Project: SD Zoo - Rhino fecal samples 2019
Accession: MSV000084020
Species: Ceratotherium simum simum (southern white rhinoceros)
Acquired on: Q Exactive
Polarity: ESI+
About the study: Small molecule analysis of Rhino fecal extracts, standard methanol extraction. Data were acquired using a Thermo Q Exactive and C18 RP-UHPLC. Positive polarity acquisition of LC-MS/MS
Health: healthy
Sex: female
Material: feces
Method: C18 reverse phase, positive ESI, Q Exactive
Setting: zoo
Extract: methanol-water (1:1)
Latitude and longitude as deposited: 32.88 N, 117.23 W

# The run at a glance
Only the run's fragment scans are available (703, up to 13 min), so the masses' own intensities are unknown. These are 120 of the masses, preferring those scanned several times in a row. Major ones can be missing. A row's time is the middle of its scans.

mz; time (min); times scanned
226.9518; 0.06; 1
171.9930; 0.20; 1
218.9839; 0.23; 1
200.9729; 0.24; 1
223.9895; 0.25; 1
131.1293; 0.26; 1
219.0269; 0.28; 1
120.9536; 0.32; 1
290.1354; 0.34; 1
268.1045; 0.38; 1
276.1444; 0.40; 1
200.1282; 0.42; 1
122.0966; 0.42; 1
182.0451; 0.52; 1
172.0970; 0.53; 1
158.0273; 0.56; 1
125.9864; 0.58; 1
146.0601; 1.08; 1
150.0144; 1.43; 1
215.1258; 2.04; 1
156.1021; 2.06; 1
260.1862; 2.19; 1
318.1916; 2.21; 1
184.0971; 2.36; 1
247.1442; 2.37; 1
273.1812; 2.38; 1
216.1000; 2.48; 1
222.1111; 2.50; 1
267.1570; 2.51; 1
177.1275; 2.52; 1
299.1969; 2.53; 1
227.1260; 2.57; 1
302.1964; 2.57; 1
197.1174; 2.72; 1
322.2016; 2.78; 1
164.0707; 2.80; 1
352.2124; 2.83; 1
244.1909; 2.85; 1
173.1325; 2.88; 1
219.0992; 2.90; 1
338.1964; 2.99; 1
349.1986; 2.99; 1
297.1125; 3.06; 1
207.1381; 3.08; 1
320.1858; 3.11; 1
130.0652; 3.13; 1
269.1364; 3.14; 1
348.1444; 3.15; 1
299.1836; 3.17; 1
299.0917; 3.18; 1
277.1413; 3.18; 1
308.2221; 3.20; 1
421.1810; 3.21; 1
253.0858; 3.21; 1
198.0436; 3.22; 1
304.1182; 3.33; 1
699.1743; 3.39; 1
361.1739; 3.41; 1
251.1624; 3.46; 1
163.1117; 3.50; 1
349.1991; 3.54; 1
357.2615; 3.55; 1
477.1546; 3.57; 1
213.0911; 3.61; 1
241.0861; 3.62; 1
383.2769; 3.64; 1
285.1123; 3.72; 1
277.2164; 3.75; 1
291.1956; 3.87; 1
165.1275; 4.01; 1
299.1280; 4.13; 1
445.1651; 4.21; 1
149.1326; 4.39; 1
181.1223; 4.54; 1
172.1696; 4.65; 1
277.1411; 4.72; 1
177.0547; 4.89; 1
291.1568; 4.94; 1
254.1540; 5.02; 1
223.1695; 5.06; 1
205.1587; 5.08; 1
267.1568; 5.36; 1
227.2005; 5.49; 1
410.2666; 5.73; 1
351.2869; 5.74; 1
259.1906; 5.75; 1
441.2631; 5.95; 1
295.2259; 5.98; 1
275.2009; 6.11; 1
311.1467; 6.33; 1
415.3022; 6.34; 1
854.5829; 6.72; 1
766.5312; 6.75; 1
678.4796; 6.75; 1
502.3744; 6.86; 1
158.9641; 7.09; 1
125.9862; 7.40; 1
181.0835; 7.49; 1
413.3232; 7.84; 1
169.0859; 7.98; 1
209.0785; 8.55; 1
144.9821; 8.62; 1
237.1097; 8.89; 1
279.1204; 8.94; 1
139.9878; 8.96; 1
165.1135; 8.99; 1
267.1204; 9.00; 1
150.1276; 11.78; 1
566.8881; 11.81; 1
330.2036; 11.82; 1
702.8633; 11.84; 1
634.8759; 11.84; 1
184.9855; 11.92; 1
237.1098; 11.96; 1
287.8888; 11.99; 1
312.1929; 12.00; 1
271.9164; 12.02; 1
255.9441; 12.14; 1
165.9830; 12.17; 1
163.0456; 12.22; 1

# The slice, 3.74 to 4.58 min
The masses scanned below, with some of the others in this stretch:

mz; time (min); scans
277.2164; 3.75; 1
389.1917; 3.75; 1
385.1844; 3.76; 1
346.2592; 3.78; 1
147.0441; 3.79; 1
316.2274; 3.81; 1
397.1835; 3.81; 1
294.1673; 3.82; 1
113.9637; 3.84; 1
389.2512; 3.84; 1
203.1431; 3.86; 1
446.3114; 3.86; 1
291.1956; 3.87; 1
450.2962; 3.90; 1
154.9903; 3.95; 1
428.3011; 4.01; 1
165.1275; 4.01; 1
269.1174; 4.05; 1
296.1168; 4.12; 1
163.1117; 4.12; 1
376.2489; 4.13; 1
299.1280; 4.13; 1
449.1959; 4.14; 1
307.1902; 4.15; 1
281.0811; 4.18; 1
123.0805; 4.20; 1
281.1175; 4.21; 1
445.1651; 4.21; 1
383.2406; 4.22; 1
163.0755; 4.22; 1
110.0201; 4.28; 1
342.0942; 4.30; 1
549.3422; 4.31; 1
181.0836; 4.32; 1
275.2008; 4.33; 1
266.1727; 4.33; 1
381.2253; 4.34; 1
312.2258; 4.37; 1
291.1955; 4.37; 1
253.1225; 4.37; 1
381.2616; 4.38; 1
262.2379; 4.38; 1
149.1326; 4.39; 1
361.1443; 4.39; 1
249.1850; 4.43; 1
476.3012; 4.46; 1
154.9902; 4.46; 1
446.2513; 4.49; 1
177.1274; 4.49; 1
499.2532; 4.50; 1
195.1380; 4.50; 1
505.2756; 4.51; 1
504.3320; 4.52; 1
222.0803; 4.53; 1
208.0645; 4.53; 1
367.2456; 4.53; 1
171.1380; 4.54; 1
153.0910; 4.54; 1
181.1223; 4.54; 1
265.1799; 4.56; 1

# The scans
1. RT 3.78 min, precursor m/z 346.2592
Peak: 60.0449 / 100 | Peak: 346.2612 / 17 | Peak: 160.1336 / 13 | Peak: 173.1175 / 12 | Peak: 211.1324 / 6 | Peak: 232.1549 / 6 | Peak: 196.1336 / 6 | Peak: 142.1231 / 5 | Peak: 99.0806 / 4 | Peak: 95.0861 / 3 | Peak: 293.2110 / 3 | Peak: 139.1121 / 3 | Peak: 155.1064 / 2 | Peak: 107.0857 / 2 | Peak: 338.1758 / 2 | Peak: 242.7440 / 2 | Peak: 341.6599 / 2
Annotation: Tentative composition C18H36NO5+. A better scan would help confirm this.
Assigned peaks:
m/z 60.0449 C2H6NO+
m/z 142.1231 C8H16NO+
m/z 160.1336 C8H18NO2+ loss of C10H18O3
m/z 173.1175 C9H17O3+ loss of C9H19NO2
m/z 232.1549 C11H22NO4+ loss of C7H14O
m/z 346.2612 C18H36NO5+ (precursor)

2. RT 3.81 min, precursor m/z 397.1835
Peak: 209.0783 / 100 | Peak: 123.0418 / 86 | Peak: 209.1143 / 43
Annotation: Tentative composition C18H30NaO8+.
Structure candidates for C18H30O8 [M+Na]+, most likely first:
0.27 tetraethyl hexane-1,1,6,6-tetracarboxylate, CCOC(=O)C(CCCCC(C(=O)OCC)C(=O)OCC)C(=O)OCC
0.04 tetraethyl 2-propan-2-ylpropane-1,1,3,3-tetracarboxylate, CCOC(=O)C(C(=O)OCC)C(C(C)C)C(C(=O)OCC)C(=O)OCC
0.69 other
Assigned peaks:
m/z 123.0418 C5H8NaO2+
m/z 209.0783 C9H14NaO4+ loss of C9H16O4
m/z 209.1143 C10H18NaO3+ loss of C8H12O5

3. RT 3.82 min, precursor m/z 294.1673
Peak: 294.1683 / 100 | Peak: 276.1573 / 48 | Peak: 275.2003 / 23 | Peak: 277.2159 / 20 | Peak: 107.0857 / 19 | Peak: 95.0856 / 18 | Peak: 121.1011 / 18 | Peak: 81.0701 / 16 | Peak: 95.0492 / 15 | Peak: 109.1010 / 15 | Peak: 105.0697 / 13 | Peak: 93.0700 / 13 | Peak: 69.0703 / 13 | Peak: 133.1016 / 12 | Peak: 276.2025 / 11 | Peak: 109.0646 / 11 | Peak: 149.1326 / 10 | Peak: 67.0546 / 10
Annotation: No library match. No confident formula. Losses from the precursor: H2O to 276.1573. Small ions: 149.1326 C11H17+, 121.1011 C9H13+, 109.1010 C8H13+, 109.0646 C7H9O+, 107.0857 C8H11+, 95.0856 C7H11+, 95.0492 C6H7O+, 93.0700 C7H9+, 81.0701 C6H9+, 69.0703 C5H9+, 67.0546 C5H7+.

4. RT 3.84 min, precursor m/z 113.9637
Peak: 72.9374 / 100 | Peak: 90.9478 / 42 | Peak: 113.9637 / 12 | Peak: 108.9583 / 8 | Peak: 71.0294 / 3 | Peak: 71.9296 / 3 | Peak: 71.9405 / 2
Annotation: Reads as iron adduct ion (FeC2H4NO+).

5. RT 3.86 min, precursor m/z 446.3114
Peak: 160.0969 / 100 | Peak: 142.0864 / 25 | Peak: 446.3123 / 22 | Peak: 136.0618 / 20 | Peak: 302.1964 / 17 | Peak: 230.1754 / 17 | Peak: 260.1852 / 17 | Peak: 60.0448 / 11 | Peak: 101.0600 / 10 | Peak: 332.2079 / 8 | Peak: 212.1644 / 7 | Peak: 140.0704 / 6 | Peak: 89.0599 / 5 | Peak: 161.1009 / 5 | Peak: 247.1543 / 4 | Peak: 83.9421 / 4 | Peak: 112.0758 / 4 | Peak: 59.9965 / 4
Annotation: Tentative composition C23H44NO7+.
Structure candidates for C23H43NO7 [M+H]+, most likely first:
0.33 CCC1CCC(C)C(OC2C(C)CC(C)C(OC3OCC(C)(O)C(NC)C3O)C2O)O1
0.67 other
Assigned peaks:
m/z 60.0448 C2H6NO+
m/z 89.0599 C4H9O2+
m/z 101.0600 C5H9O2+
m/z 112.0758 C6H10NO+
m/z 140.0704 C7H10NO2+
m/z 142.0864 C7H12NO2+
m/z 160.0969 C7H14NO3+
m/z 212.1644 C12H22NO2+
m/z 230.1754 C12H24NO3+
m/z 247.1543 C12H23O5+ loss of C11H21NO2
m/z 260.1852 C13H26NO4+ loss of C10H18O3
m/z 302.1964 C15H28NO5+ loss of C8H16O2
m/z 332.2079 C16H30NO6+ loss of C7H14O
m/z 446.3123 C23H44NO7+ (precursor)

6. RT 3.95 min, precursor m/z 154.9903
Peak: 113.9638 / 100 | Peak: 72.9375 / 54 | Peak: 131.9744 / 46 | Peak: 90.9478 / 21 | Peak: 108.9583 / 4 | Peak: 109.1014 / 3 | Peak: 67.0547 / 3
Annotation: Reads as inorganic or metal-containing ion.

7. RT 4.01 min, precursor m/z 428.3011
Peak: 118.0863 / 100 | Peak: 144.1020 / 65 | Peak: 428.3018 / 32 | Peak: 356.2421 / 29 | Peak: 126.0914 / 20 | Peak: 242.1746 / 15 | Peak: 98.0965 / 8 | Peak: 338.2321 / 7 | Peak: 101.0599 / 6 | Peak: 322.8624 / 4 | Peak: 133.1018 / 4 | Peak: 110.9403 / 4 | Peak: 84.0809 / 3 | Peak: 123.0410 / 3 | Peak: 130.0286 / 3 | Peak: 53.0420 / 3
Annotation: Tentative composition C23H42NO6+. A better scan would help confirm this.
Assigned peaks:
m/z 98.0965 C6H12N+
m/z 101.0599 C5H9O2+
m/z 118.0863 C5H12NO2+
m/z 126.0914 C7H12NO+
m/z 133.1018 C10H13+
m/z 144.1020 C7H14NO2+
m/z 242.1746 C13H24NO3+ loss of C10H18O3
m/z 338.2321 C19H32NO4+ loss of C4H10O2
m/z 428.3018 C23H42NO6+ (precursor)

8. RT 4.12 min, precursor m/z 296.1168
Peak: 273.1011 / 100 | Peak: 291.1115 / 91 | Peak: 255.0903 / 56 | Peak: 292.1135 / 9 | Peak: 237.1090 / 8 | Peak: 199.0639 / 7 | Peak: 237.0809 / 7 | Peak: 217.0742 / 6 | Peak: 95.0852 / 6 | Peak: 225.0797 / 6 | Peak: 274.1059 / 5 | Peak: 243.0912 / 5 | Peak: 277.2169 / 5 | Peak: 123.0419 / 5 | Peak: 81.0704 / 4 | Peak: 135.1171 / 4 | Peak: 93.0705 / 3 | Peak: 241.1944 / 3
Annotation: Tentative composition C11H22NO6S+. The call may need more than this one scan. Much of the strong signal is not assigned to this ion.

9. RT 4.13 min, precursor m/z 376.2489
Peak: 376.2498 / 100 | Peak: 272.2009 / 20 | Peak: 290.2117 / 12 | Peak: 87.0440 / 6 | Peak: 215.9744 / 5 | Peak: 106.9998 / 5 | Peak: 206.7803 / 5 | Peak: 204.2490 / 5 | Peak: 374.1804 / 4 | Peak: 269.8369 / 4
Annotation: Tentative composition C22H34NO4+.
Assigned peaks:
m/z 87.0440 C4H7O2+
m/z 272.2009 C18H26NO+ loss of C4H8O3
m/z 290.2117 C18H28NO2+ loss of C4H6O2
m/z 376.2498 C22H34NO4+ (precursor)

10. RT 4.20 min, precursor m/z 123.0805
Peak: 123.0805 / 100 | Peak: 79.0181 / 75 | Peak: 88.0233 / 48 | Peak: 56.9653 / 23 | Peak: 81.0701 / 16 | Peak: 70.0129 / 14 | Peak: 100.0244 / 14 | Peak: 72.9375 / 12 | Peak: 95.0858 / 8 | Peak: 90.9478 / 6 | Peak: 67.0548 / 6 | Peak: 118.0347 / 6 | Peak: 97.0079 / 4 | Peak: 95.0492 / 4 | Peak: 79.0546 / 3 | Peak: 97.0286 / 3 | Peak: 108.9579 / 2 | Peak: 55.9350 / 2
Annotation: Likely formula C8H10O ([M+H]+, ion C8H11O+).

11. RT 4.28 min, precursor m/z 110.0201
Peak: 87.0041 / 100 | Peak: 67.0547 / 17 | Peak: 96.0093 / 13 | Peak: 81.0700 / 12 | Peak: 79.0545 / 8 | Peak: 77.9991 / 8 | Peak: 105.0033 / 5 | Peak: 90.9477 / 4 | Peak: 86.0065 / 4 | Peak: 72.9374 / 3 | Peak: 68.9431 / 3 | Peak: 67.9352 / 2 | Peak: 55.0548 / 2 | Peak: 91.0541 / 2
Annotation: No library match. No confident formula.

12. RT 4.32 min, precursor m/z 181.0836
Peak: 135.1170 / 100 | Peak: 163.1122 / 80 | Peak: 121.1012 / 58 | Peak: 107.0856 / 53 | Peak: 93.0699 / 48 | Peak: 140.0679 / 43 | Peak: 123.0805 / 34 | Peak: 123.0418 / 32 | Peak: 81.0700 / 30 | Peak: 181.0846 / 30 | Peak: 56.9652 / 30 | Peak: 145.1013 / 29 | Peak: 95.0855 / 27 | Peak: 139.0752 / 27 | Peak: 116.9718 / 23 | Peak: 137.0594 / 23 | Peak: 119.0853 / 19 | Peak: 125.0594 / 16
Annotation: Tentative composition C8H14NaO3+. The call may need more than this one scan.

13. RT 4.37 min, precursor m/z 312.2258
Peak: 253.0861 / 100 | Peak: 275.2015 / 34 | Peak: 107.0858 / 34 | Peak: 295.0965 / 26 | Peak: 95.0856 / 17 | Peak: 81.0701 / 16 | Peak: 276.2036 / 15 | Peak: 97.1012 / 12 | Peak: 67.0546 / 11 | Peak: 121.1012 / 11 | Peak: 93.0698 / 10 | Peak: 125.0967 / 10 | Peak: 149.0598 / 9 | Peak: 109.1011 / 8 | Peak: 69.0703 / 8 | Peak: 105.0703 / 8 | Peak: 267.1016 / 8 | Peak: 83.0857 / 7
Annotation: Tentative composition C18H31O4+. The selected precursor is its M+1 isotope peak.

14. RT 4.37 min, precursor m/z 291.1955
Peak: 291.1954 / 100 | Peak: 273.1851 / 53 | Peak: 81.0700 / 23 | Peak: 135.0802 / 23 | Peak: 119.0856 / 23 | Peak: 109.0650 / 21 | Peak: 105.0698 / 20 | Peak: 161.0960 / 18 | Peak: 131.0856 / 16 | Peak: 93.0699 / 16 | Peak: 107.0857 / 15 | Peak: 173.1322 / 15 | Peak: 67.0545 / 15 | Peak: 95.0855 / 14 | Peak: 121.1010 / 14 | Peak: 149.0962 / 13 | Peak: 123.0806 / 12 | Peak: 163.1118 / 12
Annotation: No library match. No confident formula. Losses from the precursor: H2O to 273.1851. Small ions: 173.1322 C13H17+, 163.1118 C11H15O+, 149.0962 C10H13O+, 135.0802 C9H11O+, 131.0856 C10H11+, 123.0806 C8H11O+, 121.1010 C9H13+, 119.0856 C9H11+, 109.0650 C7H9O+, 107.0857 C8H11+, 105.0698 C8H9+, 95.0855 C7H11+, 93.0699 C7H9+, 81.0700 C6H9+, 67.0545 C5H7+.

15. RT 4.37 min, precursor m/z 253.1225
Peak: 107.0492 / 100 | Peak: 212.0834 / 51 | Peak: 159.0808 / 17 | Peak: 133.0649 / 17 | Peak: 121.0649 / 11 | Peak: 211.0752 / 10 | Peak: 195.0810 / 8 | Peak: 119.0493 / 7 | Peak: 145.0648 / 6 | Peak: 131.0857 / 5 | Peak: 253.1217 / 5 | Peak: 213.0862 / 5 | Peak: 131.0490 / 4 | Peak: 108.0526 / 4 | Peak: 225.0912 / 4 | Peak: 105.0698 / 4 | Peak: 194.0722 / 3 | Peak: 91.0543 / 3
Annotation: Likely formula C17H16O2 ([M+H]+, ion C17H17O2+).
Structure candidates for C17H16O2 [M+H]+, most likely first:
0.04 4-[(1Z)-2-(4-hydroxyphenyl)penta-1,4-dienyl]phenol, C=CCC(=Cc1ccc(O)cc1)c1ccc(O)cc1
0.04 C=CCc1cc(C=Cc2ccc(O)cc2)ccc1O (in silico)
0.03 C=CCc1ccc(O)c(C=Cc2ccc(O)cc2)c1 (in silico)
0.89 other
Assigned peaks:
m/z 107.0492 C7H7O+ loss of C10H10O
m/z 119.0493 C8H7O+ loss of C9H10O
m/z 121.0649 C8H9O+ loss of C9H8O
m/z 131.0490 C9H7O+ loss of C8H10O
m/z 131.0857 C10H11+ loss of C7H6O2
m/z 133.0649 C9H9O+ loss of C8H8O
m/z 145.0648 C10H9O+ loss of C7H8O
m/z 159.0808 C11H11O+ loss of C6H6O
m/z 195.0810 C14H11O+ loss of C3H6O
m/z 211.0752 C14H11O2+ loss of C3H6
m/z 212.0834 C14H12O2+•
m/z 253.1217 C17H17O2+ (precursor)

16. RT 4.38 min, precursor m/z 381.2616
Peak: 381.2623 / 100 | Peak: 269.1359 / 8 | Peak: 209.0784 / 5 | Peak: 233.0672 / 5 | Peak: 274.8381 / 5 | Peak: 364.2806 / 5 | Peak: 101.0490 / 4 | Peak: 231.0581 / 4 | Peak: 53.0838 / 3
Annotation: Tentative composition C20H38NaO5+. A better scan would help confirm this.

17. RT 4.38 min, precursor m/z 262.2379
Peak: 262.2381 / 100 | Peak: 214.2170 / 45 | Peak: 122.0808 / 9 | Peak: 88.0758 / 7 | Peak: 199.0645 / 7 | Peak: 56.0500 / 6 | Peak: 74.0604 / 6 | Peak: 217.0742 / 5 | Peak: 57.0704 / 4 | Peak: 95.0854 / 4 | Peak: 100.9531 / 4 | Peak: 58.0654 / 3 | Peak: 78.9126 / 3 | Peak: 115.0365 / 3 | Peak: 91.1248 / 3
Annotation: Tentatively N,N-bis(2-hydroxyethyl)decan-1-amine oxide, CCCCCCCCCC[N+]([O-])(CCO)CCO or a related isomer (C14H31NO3, [M+H]+).
Assigned peaks:
m/z 56.0500 C3H6N+
m/z 57.0704 C4H9+
m/z 58.0654 C3H8N+
m/z 74.0604 C3H8NO+ loss of C11H24O2
m/z 88.0758 C4H10NO+ loss of C10H22O2
m/z 95.0854 C7H11+
m/z 122.0808 C4H12NO3+ loss of C10H20
m/z 214.2170 C13H28NO+ loss of CH4O2
m/z 262.2381 C14H32NO3+ (precursor)

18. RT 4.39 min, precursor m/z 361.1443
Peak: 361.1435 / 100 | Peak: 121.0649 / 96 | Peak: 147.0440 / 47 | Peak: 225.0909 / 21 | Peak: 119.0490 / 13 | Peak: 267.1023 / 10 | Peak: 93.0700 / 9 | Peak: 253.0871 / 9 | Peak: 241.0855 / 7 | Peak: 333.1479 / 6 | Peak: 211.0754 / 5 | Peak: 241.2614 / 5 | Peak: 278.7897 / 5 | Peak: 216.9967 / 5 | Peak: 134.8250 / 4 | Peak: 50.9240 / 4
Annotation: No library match. Ranked ion formulas (unconfirmed): C23H21O4+, score 0.61. Under C23H21O4+: fragments: 333.1479 C22H21O3+, 267.1023 C17H15O3+, 253.0871 C16H13O3+, 241.0855 C15H13O3+, 225.0909 C15H13O2+, 211.0754 C14H11O2+, 147.0440 C9H7O2+, 121.0649 C8H9O+, 119.0490 C8H7O+, 93.0700 C7H9+.

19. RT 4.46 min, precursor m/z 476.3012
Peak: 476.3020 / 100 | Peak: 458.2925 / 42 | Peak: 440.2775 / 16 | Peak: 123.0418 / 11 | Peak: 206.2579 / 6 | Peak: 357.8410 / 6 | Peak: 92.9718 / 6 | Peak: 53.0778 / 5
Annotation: Ion formula C27H42NO6+; adduct and structure open. A better scan would help confirm this.

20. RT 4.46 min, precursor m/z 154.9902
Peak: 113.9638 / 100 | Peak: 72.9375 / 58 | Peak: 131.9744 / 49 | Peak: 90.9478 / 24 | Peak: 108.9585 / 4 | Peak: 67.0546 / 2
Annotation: Reads as inorganic or metal-containing ion.

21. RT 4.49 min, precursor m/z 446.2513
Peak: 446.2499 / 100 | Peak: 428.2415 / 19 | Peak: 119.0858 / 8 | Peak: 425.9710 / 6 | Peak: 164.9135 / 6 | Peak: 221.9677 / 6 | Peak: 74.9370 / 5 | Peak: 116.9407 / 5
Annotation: Tentative composition C23H37NNaO6+.

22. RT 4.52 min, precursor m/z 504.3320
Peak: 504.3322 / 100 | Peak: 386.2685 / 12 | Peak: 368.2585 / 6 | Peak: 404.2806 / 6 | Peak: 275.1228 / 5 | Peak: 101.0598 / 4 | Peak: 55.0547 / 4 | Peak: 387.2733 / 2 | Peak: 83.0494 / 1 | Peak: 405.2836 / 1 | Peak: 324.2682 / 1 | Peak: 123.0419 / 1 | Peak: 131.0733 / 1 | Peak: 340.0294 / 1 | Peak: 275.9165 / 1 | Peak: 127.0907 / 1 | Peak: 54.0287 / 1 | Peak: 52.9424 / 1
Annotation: Likely formula C29H45NO6 ([M+H]+, ion C29H46NO6+).
Assigned peaks:
m/z 55.0547 C4H7+
m/z 83.0494 C5H7O+
m/z 101.0598 C5H9O2+
m/z 324.2682 C23H34N+ loss of C6H12O6
m/z 368.2585 C24H34NO2+ loss of C5H12O4
m/z 386.2685 C24H36NO3+ loss of C5H10O3
m/z 404.2806 C24H38NO4+ loss of C5H8O2
m/z 504.3322 C29H46NO6+ (precursor)

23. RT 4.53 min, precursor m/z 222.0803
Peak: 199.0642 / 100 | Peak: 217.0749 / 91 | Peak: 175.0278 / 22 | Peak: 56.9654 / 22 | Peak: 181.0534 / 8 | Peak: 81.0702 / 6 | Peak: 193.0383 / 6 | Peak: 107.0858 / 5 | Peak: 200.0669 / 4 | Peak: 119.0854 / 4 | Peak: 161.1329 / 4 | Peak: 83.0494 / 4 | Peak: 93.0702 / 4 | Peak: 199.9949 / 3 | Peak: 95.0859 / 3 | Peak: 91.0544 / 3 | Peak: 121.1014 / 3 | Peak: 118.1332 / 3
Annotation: Reads as calcium adduct ion (CaC10H16NO2+).

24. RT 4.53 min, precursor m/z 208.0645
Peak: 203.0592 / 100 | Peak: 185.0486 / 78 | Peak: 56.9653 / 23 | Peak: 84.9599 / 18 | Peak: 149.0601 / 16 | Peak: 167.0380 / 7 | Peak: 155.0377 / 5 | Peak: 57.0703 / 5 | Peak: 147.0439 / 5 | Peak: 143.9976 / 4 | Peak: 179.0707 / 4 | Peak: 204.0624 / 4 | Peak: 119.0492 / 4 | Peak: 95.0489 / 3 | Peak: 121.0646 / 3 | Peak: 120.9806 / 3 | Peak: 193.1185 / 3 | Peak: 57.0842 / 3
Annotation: Reads as calcium adduct ion (CaC9H14NO2+).

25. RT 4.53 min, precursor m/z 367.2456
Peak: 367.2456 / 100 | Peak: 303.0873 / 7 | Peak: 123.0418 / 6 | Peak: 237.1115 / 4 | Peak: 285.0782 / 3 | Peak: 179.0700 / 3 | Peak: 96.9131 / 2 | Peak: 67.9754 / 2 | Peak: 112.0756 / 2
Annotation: Ion formula C19H36NaO5+; adduct and structure open. A better scan would help confirm this.

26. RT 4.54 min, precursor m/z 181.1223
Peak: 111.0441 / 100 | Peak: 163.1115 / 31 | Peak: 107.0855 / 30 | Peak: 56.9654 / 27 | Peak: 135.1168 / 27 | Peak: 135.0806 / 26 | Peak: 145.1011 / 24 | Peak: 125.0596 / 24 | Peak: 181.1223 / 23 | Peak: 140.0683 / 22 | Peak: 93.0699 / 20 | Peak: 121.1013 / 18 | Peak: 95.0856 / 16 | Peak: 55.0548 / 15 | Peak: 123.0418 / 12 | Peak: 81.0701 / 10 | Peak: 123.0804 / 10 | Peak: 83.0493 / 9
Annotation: Likely formula C11H16O2 ([M+H]+, ion C11H17O2+).
Assigned peaks:
m/z 55.0548 C4H7+ loss of C7H10O2
m/z 81.0701 C6H9+ loss of C5H8O2
m/z 83.0493 C5H7O+ loss of C6H10O
m/z 93.0699 C7H9+ loss of C4H8O2
m/z 95.0856 C7H11+ loss of C4H6O2
m/z 107.0855 C8H11+ loss of C3H6O2
m/z 111.0441 C6H7O2+ loss of C5H10
m/z 121.1013 C9H13+ loss of C2H4O2
m/z 123.0804 C8H11O+ loss of C3H6O
m/z 125.0596 C7H9O2+ loss of C4H8
m/z 135.0806 C9H11O+ loss of C2H6O
m/z 135.1168 C10H15+ loss of CH2O2
m/z 145.1011 C11H13+ loss of 2 H2O
m/z 163.1115 C11H15O+ loss of H2O
m/z 181.1223 C11H17O2+ (precursor)

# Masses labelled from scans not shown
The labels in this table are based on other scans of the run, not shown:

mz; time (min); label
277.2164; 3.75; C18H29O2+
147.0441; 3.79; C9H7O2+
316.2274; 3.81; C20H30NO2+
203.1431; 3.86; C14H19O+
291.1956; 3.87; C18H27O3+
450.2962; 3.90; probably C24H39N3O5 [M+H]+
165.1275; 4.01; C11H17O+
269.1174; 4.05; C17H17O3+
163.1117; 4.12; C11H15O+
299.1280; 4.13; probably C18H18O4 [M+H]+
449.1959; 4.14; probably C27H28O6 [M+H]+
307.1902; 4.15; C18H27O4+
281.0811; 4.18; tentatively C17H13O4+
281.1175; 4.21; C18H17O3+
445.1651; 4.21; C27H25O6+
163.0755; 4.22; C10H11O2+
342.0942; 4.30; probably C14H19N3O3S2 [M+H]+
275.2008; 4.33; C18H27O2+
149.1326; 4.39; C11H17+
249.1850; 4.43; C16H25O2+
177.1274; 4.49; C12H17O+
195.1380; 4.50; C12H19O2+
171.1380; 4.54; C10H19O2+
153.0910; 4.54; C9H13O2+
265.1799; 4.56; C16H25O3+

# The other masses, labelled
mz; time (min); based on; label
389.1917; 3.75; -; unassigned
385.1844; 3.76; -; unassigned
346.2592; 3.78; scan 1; tentatively C18H36NO5+
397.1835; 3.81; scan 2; tentatively C18H30NaO8+
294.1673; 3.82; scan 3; unassigned
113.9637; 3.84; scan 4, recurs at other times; probably an iron adduct ion (perhaps background, or a peak's tail)
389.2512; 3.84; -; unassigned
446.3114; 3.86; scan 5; tentatively C23H44NO7+
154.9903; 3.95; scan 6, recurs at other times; probably an inorganic or metal-containing ion (perhaps background, or a peak's tail)
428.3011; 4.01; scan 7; tentatively C23H42NO6+
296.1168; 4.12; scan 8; tentatively C11H22NO6S+ (the spectrum may be mixed)
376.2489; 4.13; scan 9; tentatively C22H34NO4+
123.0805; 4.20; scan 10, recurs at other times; probably C8H10O [M+H]+ (perhaps background, or a peak's tail)
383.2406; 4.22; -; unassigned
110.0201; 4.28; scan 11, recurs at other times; unassigned (perhaps background, or a peak's tail)
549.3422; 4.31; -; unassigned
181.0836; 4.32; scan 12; tentatively C8H14NaO3+
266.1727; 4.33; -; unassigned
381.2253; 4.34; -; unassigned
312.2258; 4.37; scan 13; perhaps an isotope peak of C18H31O4+
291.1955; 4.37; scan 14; unassigned
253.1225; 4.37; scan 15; probably C17H16O2 [M+H]+
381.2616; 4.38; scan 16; tentatively C20H38NaO5+
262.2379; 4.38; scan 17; tentatively N,N-bis(2-hydroxyethyl)decan-1-amine oxide or an isomer, C14H31NO3 [M+H]+, usually a lab contaminant
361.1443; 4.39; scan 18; unassigned
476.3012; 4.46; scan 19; probably C27H42NO6+
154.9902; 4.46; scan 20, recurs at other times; probably an inorganic or metal-containing ion (perhaps background, or a peak's tail)
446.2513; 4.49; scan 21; tentatively C23H37NNaO6+
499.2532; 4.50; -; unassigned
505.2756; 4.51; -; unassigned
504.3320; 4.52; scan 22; probably C29H45NO6 [M+H]+
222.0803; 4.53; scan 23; probably a calcium adduct ion
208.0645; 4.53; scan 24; probably a calcium adduct ion
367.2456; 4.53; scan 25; probably C19H36NaO5+
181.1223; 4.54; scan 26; probably C11H16O2 [M+H]+